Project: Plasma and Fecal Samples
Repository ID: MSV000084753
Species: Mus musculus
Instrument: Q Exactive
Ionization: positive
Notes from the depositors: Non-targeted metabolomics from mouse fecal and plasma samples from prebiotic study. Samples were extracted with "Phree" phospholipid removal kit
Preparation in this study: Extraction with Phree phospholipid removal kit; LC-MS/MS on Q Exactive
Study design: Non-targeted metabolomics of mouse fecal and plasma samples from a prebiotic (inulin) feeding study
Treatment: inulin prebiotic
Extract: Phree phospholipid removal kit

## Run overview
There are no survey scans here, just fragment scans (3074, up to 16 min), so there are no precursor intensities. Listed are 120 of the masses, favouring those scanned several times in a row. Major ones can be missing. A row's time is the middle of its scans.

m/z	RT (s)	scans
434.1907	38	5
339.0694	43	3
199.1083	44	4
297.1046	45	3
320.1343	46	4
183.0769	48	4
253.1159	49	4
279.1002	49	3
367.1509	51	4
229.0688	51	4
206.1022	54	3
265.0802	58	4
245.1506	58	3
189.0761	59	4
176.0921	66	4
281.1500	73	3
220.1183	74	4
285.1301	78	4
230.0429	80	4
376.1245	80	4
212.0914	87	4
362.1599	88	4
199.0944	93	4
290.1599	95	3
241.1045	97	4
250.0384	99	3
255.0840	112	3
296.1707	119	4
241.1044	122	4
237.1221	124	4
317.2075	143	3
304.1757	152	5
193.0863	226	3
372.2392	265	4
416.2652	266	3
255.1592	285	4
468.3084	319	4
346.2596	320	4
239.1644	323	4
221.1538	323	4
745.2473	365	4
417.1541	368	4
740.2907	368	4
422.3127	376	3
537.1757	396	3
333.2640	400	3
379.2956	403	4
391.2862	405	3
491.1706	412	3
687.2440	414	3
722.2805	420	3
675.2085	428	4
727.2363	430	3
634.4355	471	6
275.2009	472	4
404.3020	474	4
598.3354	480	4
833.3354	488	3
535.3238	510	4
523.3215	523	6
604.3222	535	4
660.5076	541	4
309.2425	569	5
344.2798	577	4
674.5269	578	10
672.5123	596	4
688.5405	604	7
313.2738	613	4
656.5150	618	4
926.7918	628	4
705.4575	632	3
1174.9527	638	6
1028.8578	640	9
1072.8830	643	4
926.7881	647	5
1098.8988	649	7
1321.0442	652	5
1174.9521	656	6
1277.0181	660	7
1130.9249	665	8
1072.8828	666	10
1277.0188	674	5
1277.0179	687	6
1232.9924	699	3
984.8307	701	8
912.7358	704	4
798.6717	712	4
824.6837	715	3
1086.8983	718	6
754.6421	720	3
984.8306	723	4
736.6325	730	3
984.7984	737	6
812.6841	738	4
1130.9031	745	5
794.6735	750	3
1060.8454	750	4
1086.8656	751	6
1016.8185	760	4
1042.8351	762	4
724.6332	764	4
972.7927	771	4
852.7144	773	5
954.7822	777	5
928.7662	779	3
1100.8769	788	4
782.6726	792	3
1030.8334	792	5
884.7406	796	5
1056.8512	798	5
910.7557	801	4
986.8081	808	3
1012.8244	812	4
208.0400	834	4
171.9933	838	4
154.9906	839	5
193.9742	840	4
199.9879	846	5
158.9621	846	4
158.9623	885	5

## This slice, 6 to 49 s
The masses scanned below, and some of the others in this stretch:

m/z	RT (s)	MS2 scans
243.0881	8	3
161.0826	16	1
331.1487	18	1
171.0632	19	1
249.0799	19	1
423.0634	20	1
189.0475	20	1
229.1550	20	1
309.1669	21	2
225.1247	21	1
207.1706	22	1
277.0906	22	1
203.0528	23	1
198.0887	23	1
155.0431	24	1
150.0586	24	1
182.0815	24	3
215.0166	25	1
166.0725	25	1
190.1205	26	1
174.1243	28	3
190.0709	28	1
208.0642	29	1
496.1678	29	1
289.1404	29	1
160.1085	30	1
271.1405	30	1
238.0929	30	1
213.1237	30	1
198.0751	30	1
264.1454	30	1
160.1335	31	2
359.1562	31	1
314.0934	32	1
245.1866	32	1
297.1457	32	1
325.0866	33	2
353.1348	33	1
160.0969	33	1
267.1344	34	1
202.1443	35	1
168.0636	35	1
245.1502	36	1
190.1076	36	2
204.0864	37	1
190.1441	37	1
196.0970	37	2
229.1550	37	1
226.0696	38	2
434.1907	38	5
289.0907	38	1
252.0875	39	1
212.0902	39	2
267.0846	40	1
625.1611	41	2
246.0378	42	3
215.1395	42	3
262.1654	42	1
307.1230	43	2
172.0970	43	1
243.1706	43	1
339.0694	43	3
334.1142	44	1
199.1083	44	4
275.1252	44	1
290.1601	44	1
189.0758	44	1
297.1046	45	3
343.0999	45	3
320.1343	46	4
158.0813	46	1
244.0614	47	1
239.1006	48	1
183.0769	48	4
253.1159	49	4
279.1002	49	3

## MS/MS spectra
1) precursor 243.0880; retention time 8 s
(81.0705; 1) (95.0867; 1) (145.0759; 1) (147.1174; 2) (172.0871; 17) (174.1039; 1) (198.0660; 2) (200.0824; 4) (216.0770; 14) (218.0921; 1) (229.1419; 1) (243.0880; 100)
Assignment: Likely lumichrome, Cc1cc2nc3[nH]c(=O)[nH]c(=O)c3nc2cc1C (C12H10N4O2, [M+H]+). Likely class: Pteridines and derivatives.
Chance of each structure for C12H10N4O2 [M+H]+:
0.77 lumichrome, Cc1cc2nc3[nH]c(=O)[nH]c(=O)c3nc2cc1C
0.23 something else
Peaks:
145.0759 = C9H9N2+
172.0871 = C10H10N3+
198.0660 = C11H8N3O+
200.0824 = C11H10N3O+
216.0770 = C11H10N3O2+
243.0880 = C12H11N4O2+ (precursor)

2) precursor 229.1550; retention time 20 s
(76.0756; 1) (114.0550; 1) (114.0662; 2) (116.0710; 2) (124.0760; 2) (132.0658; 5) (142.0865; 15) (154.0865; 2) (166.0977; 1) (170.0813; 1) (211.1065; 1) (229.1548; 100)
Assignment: Best ion formula, uncertain: C11H21N2O3+.
Peaks:
76.0756 = C3H10NO+
114.0550 = C5H8NO2+
116.0710 = C5H10NO2+
124.0760 = C7H10NO+
132.0658 = C5H10NO3+
142.0865 = C7H12NO2+
154.0865 = C8H12NO2+
170.0813 = C8H12NO3+
229.1548 = C11H21N2O3+ (precursor)

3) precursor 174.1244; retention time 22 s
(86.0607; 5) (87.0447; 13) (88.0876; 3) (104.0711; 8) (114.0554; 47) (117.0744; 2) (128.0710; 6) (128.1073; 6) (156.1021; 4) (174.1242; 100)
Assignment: Best ion formula, uncertain: C7H16N3O2+.
Chance of each structure for C7H15N3O2 [M+H]+:
0.17 CN=C(NC)NCCCC(=O)O (in silico)
0.83 something else
Peaks:
86.0607 = C4H8NO+
87.0447 = C4H7O2+
88.0876 = C3H10N3+
104.0711 = C4H10NO2+
114.0554 = C5H8NO2+
128.0710 = C6H10NO2+
174.1242 = C7H16N3O2+ (precursor)

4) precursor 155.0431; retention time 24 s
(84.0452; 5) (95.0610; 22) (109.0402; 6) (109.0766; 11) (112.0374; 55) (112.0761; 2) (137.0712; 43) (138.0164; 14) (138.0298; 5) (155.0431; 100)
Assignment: C4H8N2NaO3+; most likely C4H8N2O3 as [M+Na]+. No structure assigned.

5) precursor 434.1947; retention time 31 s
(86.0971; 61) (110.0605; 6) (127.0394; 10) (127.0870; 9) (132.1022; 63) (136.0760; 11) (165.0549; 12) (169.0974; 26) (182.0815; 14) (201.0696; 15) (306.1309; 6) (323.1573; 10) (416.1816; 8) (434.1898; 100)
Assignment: By mass alone: 136.0760 C8H10NO+, 132.1022 C6H14NO2+, 127.0870 C6H11N2O+, 127.0394 C6H7O3+, 110.0605 C6H8NO+, 86.0971 C5H12N+. Tentative formulas, best first: C18H32N3O7S+, score 0.37.

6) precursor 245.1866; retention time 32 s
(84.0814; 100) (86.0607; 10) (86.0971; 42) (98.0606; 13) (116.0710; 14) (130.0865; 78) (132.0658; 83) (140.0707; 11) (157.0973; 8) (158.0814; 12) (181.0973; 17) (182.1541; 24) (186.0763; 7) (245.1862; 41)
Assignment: C12H25N2O3+; most likely C12H24N2O3 as [M+H]+. No structure assigned.
Peaks:
84.0814 = C5H10N+
86.0607 = C4H8NO+
86.0971 = C5H12N+
98.0606 = C5H8NO+
116.0710 = C5H10NO2+
130.0865 = C6H12NO2+
132.0658 = C5H10NO3+
157.0973 = C7H13N2O2+
158.0814 = C7H12NO3+
182.1541 = C11H20NO+
245.1862 = C12H25N2O3+ (precursor)

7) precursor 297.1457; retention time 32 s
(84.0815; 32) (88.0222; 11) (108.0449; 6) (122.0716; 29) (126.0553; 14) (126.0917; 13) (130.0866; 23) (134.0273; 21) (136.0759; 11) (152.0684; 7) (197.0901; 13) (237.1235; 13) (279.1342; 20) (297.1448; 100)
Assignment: Best ion formula, uncertain: C14H21N2O5+. A better scan would help confirm this.
Peaks:
84.0815 = C5H10N+
108.0449 = C6H6NO+
126.0553 = C6H8NO2+
126.0917 = C7H12NO+
130.0866 = C6H12NO2+
136.0759 = C8H10NO+
237.1235 = C12H17N2O3+
279.1342 = C14H19N2O4+
297.1448 = C14H21N2O5+ (precursor)

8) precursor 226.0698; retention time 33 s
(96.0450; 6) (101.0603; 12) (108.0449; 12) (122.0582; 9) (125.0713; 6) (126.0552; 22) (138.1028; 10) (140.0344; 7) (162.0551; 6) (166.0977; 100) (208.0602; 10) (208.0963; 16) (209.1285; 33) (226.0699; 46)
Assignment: Best ion formula, uncertain: C8H13NNaO5+. This ion alone may not settle the call.

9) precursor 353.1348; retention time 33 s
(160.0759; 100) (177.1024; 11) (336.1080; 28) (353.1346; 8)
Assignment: Tentatively Serotonin glucuronide, NCCc1c[nH]c2ccc(OC3OC(C(=O)O)C(O)C(O)C3O)cc12 or a related isomer (C16H20N2O7, [M+H]+).
Chance of each structure for C16H20N2O7 [M+H]+:
0.22 Serotonin glucuronide, NCCc1c[nH]c2ccc(OC3OC(C(=O)O)C(O)C(O)C3O)cc12
0.78 something else
Peaks:
160.0759 = C10H10NO+
177.1024 = C10H13N2O+
336.1080 = C16H18NO7+
353.1346 = C16H21N2O7+ (precursor)

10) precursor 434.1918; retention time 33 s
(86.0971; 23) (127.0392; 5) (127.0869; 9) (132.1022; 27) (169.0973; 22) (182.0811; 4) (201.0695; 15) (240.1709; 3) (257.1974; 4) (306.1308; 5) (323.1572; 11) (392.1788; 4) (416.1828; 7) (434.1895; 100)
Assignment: Mass differences fit H2O to 416.1828. By mass alone: 132.1022 C6H14NO2+, 127.0869 C6H11N2O+, 127.0392 C6H7O3+, 86.0971 C5H12N+.

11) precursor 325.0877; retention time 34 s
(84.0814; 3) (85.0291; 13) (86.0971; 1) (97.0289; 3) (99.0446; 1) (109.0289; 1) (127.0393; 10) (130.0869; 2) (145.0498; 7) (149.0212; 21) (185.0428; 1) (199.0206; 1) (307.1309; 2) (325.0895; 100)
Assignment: By mass alone: 130.0869 C6H12NO2+, 109.0289 C6H5O2+, 99.0446 C5H7O2+, 97.0289 C5H5O2+, 86.0971 C5H12N+, 85.0291 C4H5O2+, 84.0814 C5H10N+.

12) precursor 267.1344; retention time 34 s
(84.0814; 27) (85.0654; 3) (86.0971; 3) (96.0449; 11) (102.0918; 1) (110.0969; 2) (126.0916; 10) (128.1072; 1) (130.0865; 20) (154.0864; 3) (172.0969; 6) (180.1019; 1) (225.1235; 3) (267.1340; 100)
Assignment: C13H19N2O4+; most likely C13H18N2O4 as [M+H]+. No structure assigned. Likely class: Carboxylic acids and derivatives.
Chance of each structure for C13H18N2O4 [M+H]+:
0.12 CC(=O)NC(CCCCn1ccc(=O)cc1)C(=O)O (in silico)
0.03 CC(=O)NC(CCCC[n+]1cccc(O)c1)C(=O)[O-] (in silico)
0.85 something else
Peaks:
84.0814 = C5H10N+
85.0654 = C5H9O+
86.0971 = C5H12N+
96.0449 = C5H6NO+
102.0918 = C5H12NO+
110.0969 = C7H12N+
126.0916 = C7H12NO+
128.1072 = C7H14NO+
130.0865 = C6H12NO2+
154.0864 = C8H12NO2+
172.0969 = C8H14NO3+
180.1019 = C10H14NO2+
225.1235 = C11H17N2O3+
267.1340 = C13H19N2O4+ (precursor)

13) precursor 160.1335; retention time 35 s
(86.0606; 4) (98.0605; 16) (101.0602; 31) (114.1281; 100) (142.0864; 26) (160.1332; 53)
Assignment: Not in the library, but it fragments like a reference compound (CCCCCCNNC(C)=O) offset by +0.9840 = +O -HN. That gives C8H17NO2 ([M+H]+). The scaffold is a hypothesis.
Peaks:
86.0606 = C4H8NO+
101.0602 = C5H9O2+
114.1281 = C7H16N+
160.1332 = C8H18NO2+ (precursor)

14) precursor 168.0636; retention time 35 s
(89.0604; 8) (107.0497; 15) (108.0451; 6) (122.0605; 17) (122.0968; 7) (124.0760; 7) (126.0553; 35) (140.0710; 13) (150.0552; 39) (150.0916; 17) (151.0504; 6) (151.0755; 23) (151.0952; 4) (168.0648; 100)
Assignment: By mass alone: 126.0553 C6H8NO2+, 89.0604 C4H9O2+.

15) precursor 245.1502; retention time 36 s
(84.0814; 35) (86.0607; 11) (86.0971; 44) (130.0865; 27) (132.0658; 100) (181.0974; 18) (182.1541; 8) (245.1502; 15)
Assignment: Tentatively CC(C)CC(N)C(=O)N1CC(O)CC1C(=O)O or a related isomer (C11H20N2O4, [M+H]+). Likely class: Carboxylic acids and derivatives.
Peaks:
84.0814 = C5H10N+
86.0607 = C4H8NO+
86.0971 = C5H12N+
130.0865 = C6H12NO2+
132.0658 = C5H10NO3+
181.0974 = C9H13N2O2+
245.1502 = C11H21N2O4+ (precursor)

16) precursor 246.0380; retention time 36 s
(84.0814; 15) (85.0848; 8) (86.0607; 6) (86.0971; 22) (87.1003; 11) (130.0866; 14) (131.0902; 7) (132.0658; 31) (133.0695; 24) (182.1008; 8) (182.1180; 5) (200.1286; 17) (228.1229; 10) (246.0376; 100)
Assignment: By mass alone: 132.0658 C5H10NO3+, 86.0607 C4H8NO+.

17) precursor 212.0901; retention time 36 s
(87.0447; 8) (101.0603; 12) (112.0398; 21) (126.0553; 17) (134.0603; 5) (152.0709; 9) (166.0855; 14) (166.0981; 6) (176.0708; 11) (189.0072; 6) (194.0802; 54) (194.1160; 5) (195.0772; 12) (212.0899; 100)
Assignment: C8H15NNaO4+; most likely C8H15NO4 as [M+Na]+. No structure assigned. This ion alone may not settle the call.
Peaks:
87.0447 = C4H7O2+
101.0603 = C5H9O2+
112.0398 = C5H6NO2+
126.0553 = C6H8NO2+
134.0603 = C8H8NO+
152.0709 = C8H10NO2+
194.0802 = C8H13NNaO3+
212.0899 = C8H15NNaO4+ (precursor)

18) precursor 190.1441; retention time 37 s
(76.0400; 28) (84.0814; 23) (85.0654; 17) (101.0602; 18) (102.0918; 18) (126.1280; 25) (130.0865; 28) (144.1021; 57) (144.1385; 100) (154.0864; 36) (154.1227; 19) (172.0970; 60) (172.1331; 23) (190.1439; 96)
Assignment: C9H20NO3+; most likely C9H19NO3 as [M+H]+. No structure assigned. Likely class: Carboxylic acids and derivatives.
Peaks:
76.0400 = C2H6NO2+
84.0814 = C5H10N+
85.0654 = C5H9O+
101.0602 = C5H9O2+
102.0918 = C5H12NO+
126.1280 = C8H16N+
130.0865 = C6H12NO2+
144.1021 = C7H14NO2+
144.1385 = C8H18NO+
154.1227 = C9H16NO+
172.1331 = C9H18NO2+
190.1439 = C9H20NO3+ (precursor)

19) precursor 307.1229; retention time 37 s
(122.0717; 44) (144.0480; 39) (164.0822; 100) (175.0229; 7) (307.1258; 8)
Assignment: C14H19N4O2S+; most likely C14H19N4O2S as [M]+. No structure assigned. Likely class: Diazines.
Chance of each structure for C14H19N4O2S [M]+:
0.20 CC(=O)Nc1nc(C)ncc1C[n+]1csc(CCO)c1C (in silico)
0.09 CC(=O)OCCc1sc[n+](Cc2cnc(C)nc2N)c1C
0.03 CC(=O)Nc1ccc(C[n+]2csc(CCO)c2C)c(N)n1
0.68 something else
Peaks:
122.0717 = C6H8N3+
144.0480 = C6H10NOS+
164.0822 = C8H10N3O+
307.1258 = C14H19N4O2S+ (precursor)

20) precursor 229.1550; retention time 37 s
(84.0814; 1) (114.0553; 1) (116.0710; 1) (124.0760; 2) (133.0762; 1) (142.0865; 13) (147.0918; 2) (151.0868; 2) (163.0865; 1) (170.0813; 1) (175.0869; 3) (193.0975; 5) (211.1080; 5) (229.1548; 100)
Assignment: Ion formula C11H21N2O3+; adduct and structure open. Likely class: Carboxylic acids and derivatives.
Peaks:
84.0814 = C5H10N+
114.0553 = C5H8NO2+
116.0710 = C5H10NO2+
124.0760 = C7H10NO+
133.0762 = C8H9N2+
142.0865 = C7H12NO2+
147.0918 = C9H11N2+
151.0868 = C8H11N2O+
163.0865 = C9H11N2O+
170.0813 = C8H12NO3+
229.1548 = C11H21N2O3+ (precursor)

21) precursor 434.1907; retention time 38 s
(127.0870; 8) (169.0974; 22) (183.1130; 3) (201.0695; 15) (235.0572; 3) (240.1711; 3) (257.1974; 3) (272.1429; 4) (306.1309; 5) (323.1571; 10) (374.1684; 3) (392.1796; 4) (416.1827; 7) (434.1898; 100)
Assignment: C17H32N5O4S2+; most likely C17H31N5O4S2 as [M+H]+. No structure assigned. Likely class: Carboxylic acids and derivatives.
Peaks:
127.0870 = C6H11N2O+
169.0974 = C8H13N2O2+
183.1130 = C9H15N2O2+
240.1711 = C12H22N3O2+
257.1974 = C12H25N4O2+
272.1429 = C12H22N3O2S+
306.1309 = C12H24N3O2S2+
323.1571 = C12H27N4O2S2+
374.1684 = C15H28N5O2S2+
392.1796 = C15H30N5O3S2+
434.1898 = C17H32N5O4S2+ (precursor)

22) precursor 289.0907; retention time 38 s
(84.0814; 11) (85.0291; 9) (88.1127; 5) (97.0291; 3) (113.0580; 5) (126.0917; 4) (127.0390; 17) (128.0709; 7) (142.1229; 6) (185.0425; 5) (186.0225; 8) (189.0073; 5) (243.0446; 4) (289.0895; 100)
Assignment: Mass differences fit C6H10O5 to 127.0390, C6H8O6 to 113.0580. By mass alone: 128.0709 C6H10NO2+, 126.0917 C7H12NO+, 97.0291 C5H5O2+, 88.1127 C5H14N+, 85.0291 C4H5O2+, 84.0814 C5H10N+.

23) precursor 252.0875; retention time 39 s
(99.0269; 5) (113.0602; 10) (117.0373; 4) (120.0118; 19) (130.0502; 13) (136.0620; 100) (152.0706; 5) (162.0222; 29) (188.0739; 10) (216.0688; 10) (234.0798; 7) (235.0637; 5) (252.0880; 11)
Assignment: By mass alone: 136.0620 C5H6N5+, 130.0502 C5H8NO3+, 113.0602 C6H9O2+. Tentative formulas, best first: C13H10N5O+, score 0.10.

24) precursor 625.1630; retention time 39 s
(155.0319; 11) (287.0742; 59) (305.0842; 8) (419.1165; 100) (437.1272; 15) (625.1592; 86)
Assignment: C22H34NaO19+; most likely C22H34O19 as [M+Na]+. No structure assigned. Likely class: Organooxygen compounds.
Chance of each structure for C22H34O19 [M+Na]+:
0.46 Ribocitrin, O=C(O)CCC(CC(=O)O)(OC1OC(CO)C(OC2OC(CO)C(O)C2OC2OC(CO)C(O)C2O)C1O)C(=O)O
0.18 O=C(O)CCC(CC(=O)O)(OC1OC(CO)C(OC2OC(CO)C(O)C2O)C1OC1OC(CO)C(O)C1O)C(=O)O
0.36 something else
Peaks:
155.0319 = C5H8NaO4+
287.0742 = C10H16NaO8+
305.0842 = C10H18NaO9+
419.1165 = C15H24NaO12+
437.1272 = C15H26NaO13+
625.1592 = C22H34NaO19+ (precursor)

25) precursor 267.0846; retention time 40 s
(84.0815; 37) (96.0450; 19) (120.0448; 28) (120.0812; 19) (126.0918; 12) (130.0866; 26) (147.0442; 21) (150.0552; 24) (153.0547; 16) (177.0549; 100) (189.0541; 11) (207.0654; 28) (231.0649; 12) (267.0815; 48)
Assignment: Mass differences fit 2 H2O to 231.0649. By mass alone: 130.0866 C6H12NO2+, 120.0812 C8H10N+, 96.0450 C5H6NO+, 84.0815 C5H10N+.

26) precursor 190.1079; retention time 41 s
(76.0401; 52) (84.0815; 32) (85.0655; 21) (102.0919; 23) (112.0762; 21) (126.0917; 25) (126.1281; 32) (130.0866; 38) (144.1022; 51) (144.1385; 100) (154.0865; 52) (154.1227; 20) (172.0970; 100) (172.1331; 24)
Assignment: Appears at about the same time as scan 17, and together they fit one molecule, C8H15NO4, as [M+Na]+ there and [M+H]+ here. The ion is then C8H16NO4+.
Peaks:
76.0401 = C2H6NO2+
84.0815 = C5H10N+
85.0655 = C5H9O+
102.0919 = C5H12NO+
112.0762 = C6H10NO+
126.0917 = C7H12NO+
130.0866 = C6H12NO2+
144.1022 = C7H14NO2+
154.0865 = C8H12NO2+
172.0970 = C8H14NO3+

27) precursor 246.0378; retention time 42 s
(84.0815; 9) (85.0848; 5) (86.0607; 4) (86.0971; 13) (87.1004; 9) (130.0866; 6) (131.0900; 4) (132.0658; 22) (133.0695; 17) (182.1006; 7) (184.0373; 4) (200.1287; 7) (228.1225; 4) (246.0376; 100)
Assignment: By mass alone: 132.0658 C5H10NO3+, 86.0607 C4H8NO+.

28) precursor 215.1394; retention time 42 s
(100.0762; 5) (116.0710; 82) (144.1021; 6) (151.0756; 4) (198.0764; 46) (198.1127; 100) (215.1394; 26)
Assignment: C10H19N2O3+; most likely C10H18N2O3 as [M+H]+. No structure assigned. Likely class: Carboxylic acids and derivatives.
Peaks:
100.0762 = C5H10NO+
116.0710 = C5H10NO2+
144.1021 = C7H14NO2+
151.0756 = C9H11O2+
198.1127 = C10H16NO3+
215.1394 = C10H19N2O3+ (precursor)

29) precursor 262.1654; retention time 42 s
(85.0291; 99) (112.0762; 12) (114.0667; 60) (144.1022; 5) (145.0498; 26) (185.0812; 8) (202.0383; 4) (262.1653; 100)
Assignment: Level 3: CAR 5:0;O | C12H23NO5 | [M+H]+. Only the carbons, unsaturation and extra oxygens of the chain are known.
Peaks:
85.0291 = C4H5O2+
112.0762 = C6H10NO+
144.1022 = C7H14NO2+
145.0498 = C6H9O4+
185.0812 = C9H13O4+
262.1653 = C12H24NO5+ (precursor)

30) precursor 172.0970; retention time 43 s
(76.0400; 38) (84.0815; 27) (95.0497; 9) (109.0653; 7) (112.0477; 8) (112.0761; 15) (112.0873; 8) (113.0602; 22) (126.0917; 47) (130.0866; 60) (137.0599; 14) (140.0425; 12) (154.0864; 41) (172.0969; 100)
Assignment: Ion formula C8H14NO3+; adduct and structure open.
Peaks:
76.0400 = C2H6NO2+
84.0815 = C5H10N+
95.0497 = C6H7O+
109.0653 = C7H9O+
112.0761 = C6H10NO+
113.0602 = C6H9O2+
126.0917 = C7H12NO+
130.0866 = C6H12NO2+
137.0599 = C8H9O2+
154.0864 = C8H12NO2+
172.0969 = C8H14NO3+ (precursor)

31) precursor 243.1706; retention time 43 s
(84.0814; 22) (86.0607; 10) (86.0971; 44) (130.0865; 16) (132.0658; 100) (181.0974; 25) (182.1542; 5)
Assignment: Best ion formula, uncertain: C12H23N2O3+. Likely class: Carboxylic acids and derivatives.
Peaks:
84.0814 = C5H10N+
86.0607 = C4H8NO+
86.0971 = C5H12N+
130.0865 = C6H12NO2+
132.0658 = C5H10NO3+
181.0974 = C9H13N2O2+
182.1542 = C11H20NO+

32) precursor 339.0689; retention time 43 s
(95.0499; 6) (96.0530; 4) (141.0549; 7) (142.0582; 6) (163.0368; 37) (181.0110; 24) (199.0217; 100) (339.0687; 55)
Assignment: C13H16NaO9+; most likely C13H16O9 as [M+Na]+. No structure assigned. Likely class: Organooxygen compounds.
Peaks:
95.0499 = C6H7O+
141.0549 = C7H9O3+
163.0368 = C7H8NaO3+
181.0110 = C6H6NaO5+
199.0217 = C6H8NaO6+
339.0687 = C13H16NaO9+ (precursor)

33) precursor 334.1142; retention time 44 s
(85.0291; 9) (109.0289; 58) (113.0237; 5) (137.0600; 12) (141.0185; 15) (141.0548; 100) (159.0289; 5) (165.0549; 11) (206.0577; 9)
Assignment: Comes out with scan 32, and together they fit one molecule, C13H16O9, as [M+Na]+ there and [M+NH4]+ here. So this ion is probably C13H20NO9+.
Chance of each structure for C13H16O9 [M+NH4]+:
0.12 2-methoxyhydroquinone glucuronide, COc1cc(OC2OC(C(=O)O)C(O)C(O)C2O)ccc1O
0.88 something else
Peaks:
85.0291 = C4H5O2+
109.0289 = C6H5O2+
113.0237 = C5H5O3+
137.0600 = C8H9O2+
141.0185 = C6H5O4+
141.0548 = C7H9O3+
159.0289 = C6H7O5+
165.0549 = C9H9O3+

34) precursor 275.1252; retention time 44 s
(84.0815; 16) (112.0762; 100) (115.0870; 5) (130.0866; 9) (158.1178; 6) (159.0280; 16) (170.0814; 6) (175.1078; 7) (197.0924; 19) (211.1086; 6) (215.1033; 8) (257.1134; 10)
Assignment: C11H19N2O6+; most likely C11H18N2O6 as [M+H]+. No structure assigned. Likely class: Carboxylic acids and derivatives.
Chance of each structure for C11H18N2O6 [M+H]+:
0.16 CC(=O)NCCCC(NC(=O)CCC(=O)O)C(=O)O (in silico)
0.05 CC(=O)NC(CCCNC(=O)CCC(=O)O)C(=O)O (in silico)
0.79 something else
Peaks:
84.0815 = C5H10N+
112.0762 = C6H10NO+
115.0870 = C5H11N2O+
130.0866 = C6H12NO2+
158.1178 = C8H16NO2+
170.0814 = C8H12NO3+
175.1078 = C7H15N2O3+
197.0924 = C9H13N2O3+
211.1086 = C10H15N2O3+
215.1033 = C9H15N2O4+
257.1134 = C11H17N2O5+

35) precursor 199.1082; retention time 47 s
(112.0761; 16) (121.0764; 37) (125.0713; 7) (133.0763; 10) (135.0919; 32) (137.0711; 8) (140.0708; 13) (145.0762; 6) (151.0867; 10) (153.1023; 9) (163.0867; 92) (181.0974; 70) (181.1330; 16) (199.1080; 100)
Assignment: C9H15N2O3+; most likely C9H14N2O3 as [M+H]+. No structure assigned. Likely class: Diazines.
Chance of each structure for C9H14N2O3 [M+H]+:
0.26 2-Methyl-3-(2',3',4'-trihydroxybutyl)pyrazine, Cc1nccnc1CC(O)C(O)CO
0.22 4-(6-methylpyrazin-2-yl)butane-1,2,3-triol, Cc1cncc(CC(O)C(O)CO)n1
0.52 something else
Peaks:
112.0761 = C6H10NO+
121.0764 = C7H9N2+
125.0713 = C6H9N2O+
133.0763 = C8H9N2+
135.0919 = C8H11N2+
137.0711 = C7H9N2O+
140.0708 = C7H10NO2+
145.0762 = C9H9N2+
151.0867 = C8H11N2O+
153.1023 = C8H13N2O+
163.0867 = C9H11N2O+
181.0974 = C9H13N2O2+
199.1080 = C9H15N2O3+ (precursor)

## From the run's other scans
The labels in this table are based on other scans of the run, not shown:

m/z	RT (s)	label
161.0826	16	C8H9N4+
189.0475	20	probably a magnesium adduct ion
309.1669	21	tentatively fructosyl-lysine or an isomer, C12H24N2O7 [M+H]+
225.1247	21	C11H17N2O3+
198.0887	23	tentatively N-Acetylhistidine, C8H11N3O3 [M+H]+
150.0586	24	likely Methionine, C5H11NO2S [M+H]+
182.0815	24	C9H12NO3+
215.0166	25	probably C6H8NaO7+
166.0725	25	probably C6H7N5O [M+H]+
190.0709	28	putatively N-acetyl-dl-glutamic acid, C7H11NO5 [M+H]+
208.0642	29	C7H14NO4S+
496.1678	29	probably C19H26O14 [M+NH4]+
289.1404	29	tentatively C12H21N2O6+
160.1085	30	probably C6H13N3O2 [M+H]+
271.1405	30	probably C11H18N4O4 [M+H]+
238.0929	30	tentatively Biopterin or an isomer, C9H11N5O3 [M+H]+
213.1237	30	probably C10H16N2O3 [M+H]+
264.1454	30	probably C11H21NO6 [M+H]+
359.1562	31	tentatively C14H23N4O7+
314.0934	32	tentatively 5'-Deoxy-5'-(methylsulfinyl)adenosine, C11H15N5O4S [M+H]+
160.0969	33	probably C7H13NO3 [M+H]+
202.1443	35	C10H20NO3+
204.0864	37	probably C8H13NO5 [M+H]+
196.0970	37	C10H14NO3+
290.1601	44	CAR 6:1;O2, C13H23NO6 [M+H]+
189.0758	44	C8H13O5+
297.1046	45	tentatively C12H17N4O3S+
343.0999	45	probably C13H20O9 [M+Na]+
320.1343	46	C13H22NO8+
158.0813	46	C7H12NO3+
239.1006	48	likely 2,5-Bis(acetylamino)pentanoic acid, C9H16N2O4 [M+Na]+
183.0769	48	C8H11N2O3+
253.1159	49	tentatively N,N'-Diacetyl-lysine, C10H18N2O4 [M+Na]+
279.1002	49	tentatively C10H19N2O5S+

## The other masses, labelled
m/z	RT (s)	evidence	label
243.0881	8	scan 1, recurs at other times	likely lumichrome, C12H10N4O2 [M+H]+ (perhaps background, or a peak's tail)
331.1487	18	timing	probably [M+Na]+ of the molecule that gives 309.1669 (tentatively fructosyl-lysine or an isomer)
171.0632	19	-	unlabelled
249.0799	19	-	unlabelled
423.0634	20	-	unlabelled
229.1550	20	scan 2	tentatively C11H21N2O3+
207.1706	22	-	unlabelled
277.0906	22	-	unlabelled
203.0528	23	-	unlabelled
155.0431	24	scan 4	probably C4H8N2O3 [M+Na]+
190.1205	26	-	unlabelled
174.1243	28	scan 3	tentatively C7H16N3O2+
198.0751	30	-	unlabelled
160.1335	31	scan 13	probably C8H17NO2 [M+H]+
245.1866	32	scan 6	probably C12H24N2O3 [M+H]+
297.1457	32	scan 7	tentatively C14H21N2O5+
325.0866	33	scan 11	unlabelled
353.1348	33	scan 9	tentatively Serotonin glucuronide or an isomer, C16H20N2O7 [M+H]+
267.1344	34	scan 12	probably C13H18N2O4 [M+H]+
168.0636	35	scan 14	unlabelled
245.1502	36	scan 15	tentatively CC(C)CC(N)C(=O)N1CC(O)CC1C(=O)O or an isomer, C11H20N2O4 [M+H]+
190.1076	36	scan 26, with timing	probably [M+H]+ of the molecule that gives 212.0902 (C8H15NO4)
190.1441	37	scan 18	probably C9H19NO3 [M+H]+
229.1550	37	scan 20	C11H21N2O3+
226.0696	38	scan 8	tentatively C8H13NNaO5+
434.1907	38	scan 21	probably C17H31N5O4S2 [M+H]+
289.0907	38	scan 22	unlabelled
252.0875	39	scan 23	unlabelled
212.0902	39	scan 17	probably C8H15NO4 [M+Na]+
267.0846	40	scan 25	unlabelled
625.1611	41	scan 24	probably C22H34O19 [M+Na]+
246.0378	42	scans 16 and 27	unlabelled
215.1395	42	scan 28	probably C10H18N2O3 [M+H]+
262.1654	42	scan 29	CAR 5:0;O, C12H23NO5 [M+H]+
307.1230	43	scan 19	probably C14H19N4O2S [M]+
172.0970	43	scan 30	C8H14NO3+
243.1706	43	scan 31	tentatively C12H23N2O3+
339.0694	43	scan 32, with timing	probably [M+Na]+ of the molecule that gives 334.1142 (C13H16O9)
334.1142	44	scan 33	probably C13H16O9 [M+NH4]+
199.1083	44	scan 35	probably C9H14N2O3 [M+H]+
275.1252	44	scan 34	probably C11H18N2O6 [M+H]+
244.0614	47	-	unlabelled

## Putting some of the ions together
- At 21 s, 2 masses probably come from one molecule, tentatively fructosyl-lysine or an isomer (C12H24N2O7): 309.1669 [M+H]+ and 331.1487 [M+Na]+.
- At 39 s, 2 masses probably come from one molecule, C8H15NO4: 212.0902 [M+Na]+ and 190.1076 [M+H]+.
- At 44 s, 2 masses probably come from one molecule, C13H16O9: 334.1142 [M+NH4]+ and 339.0694 [M+Na]+.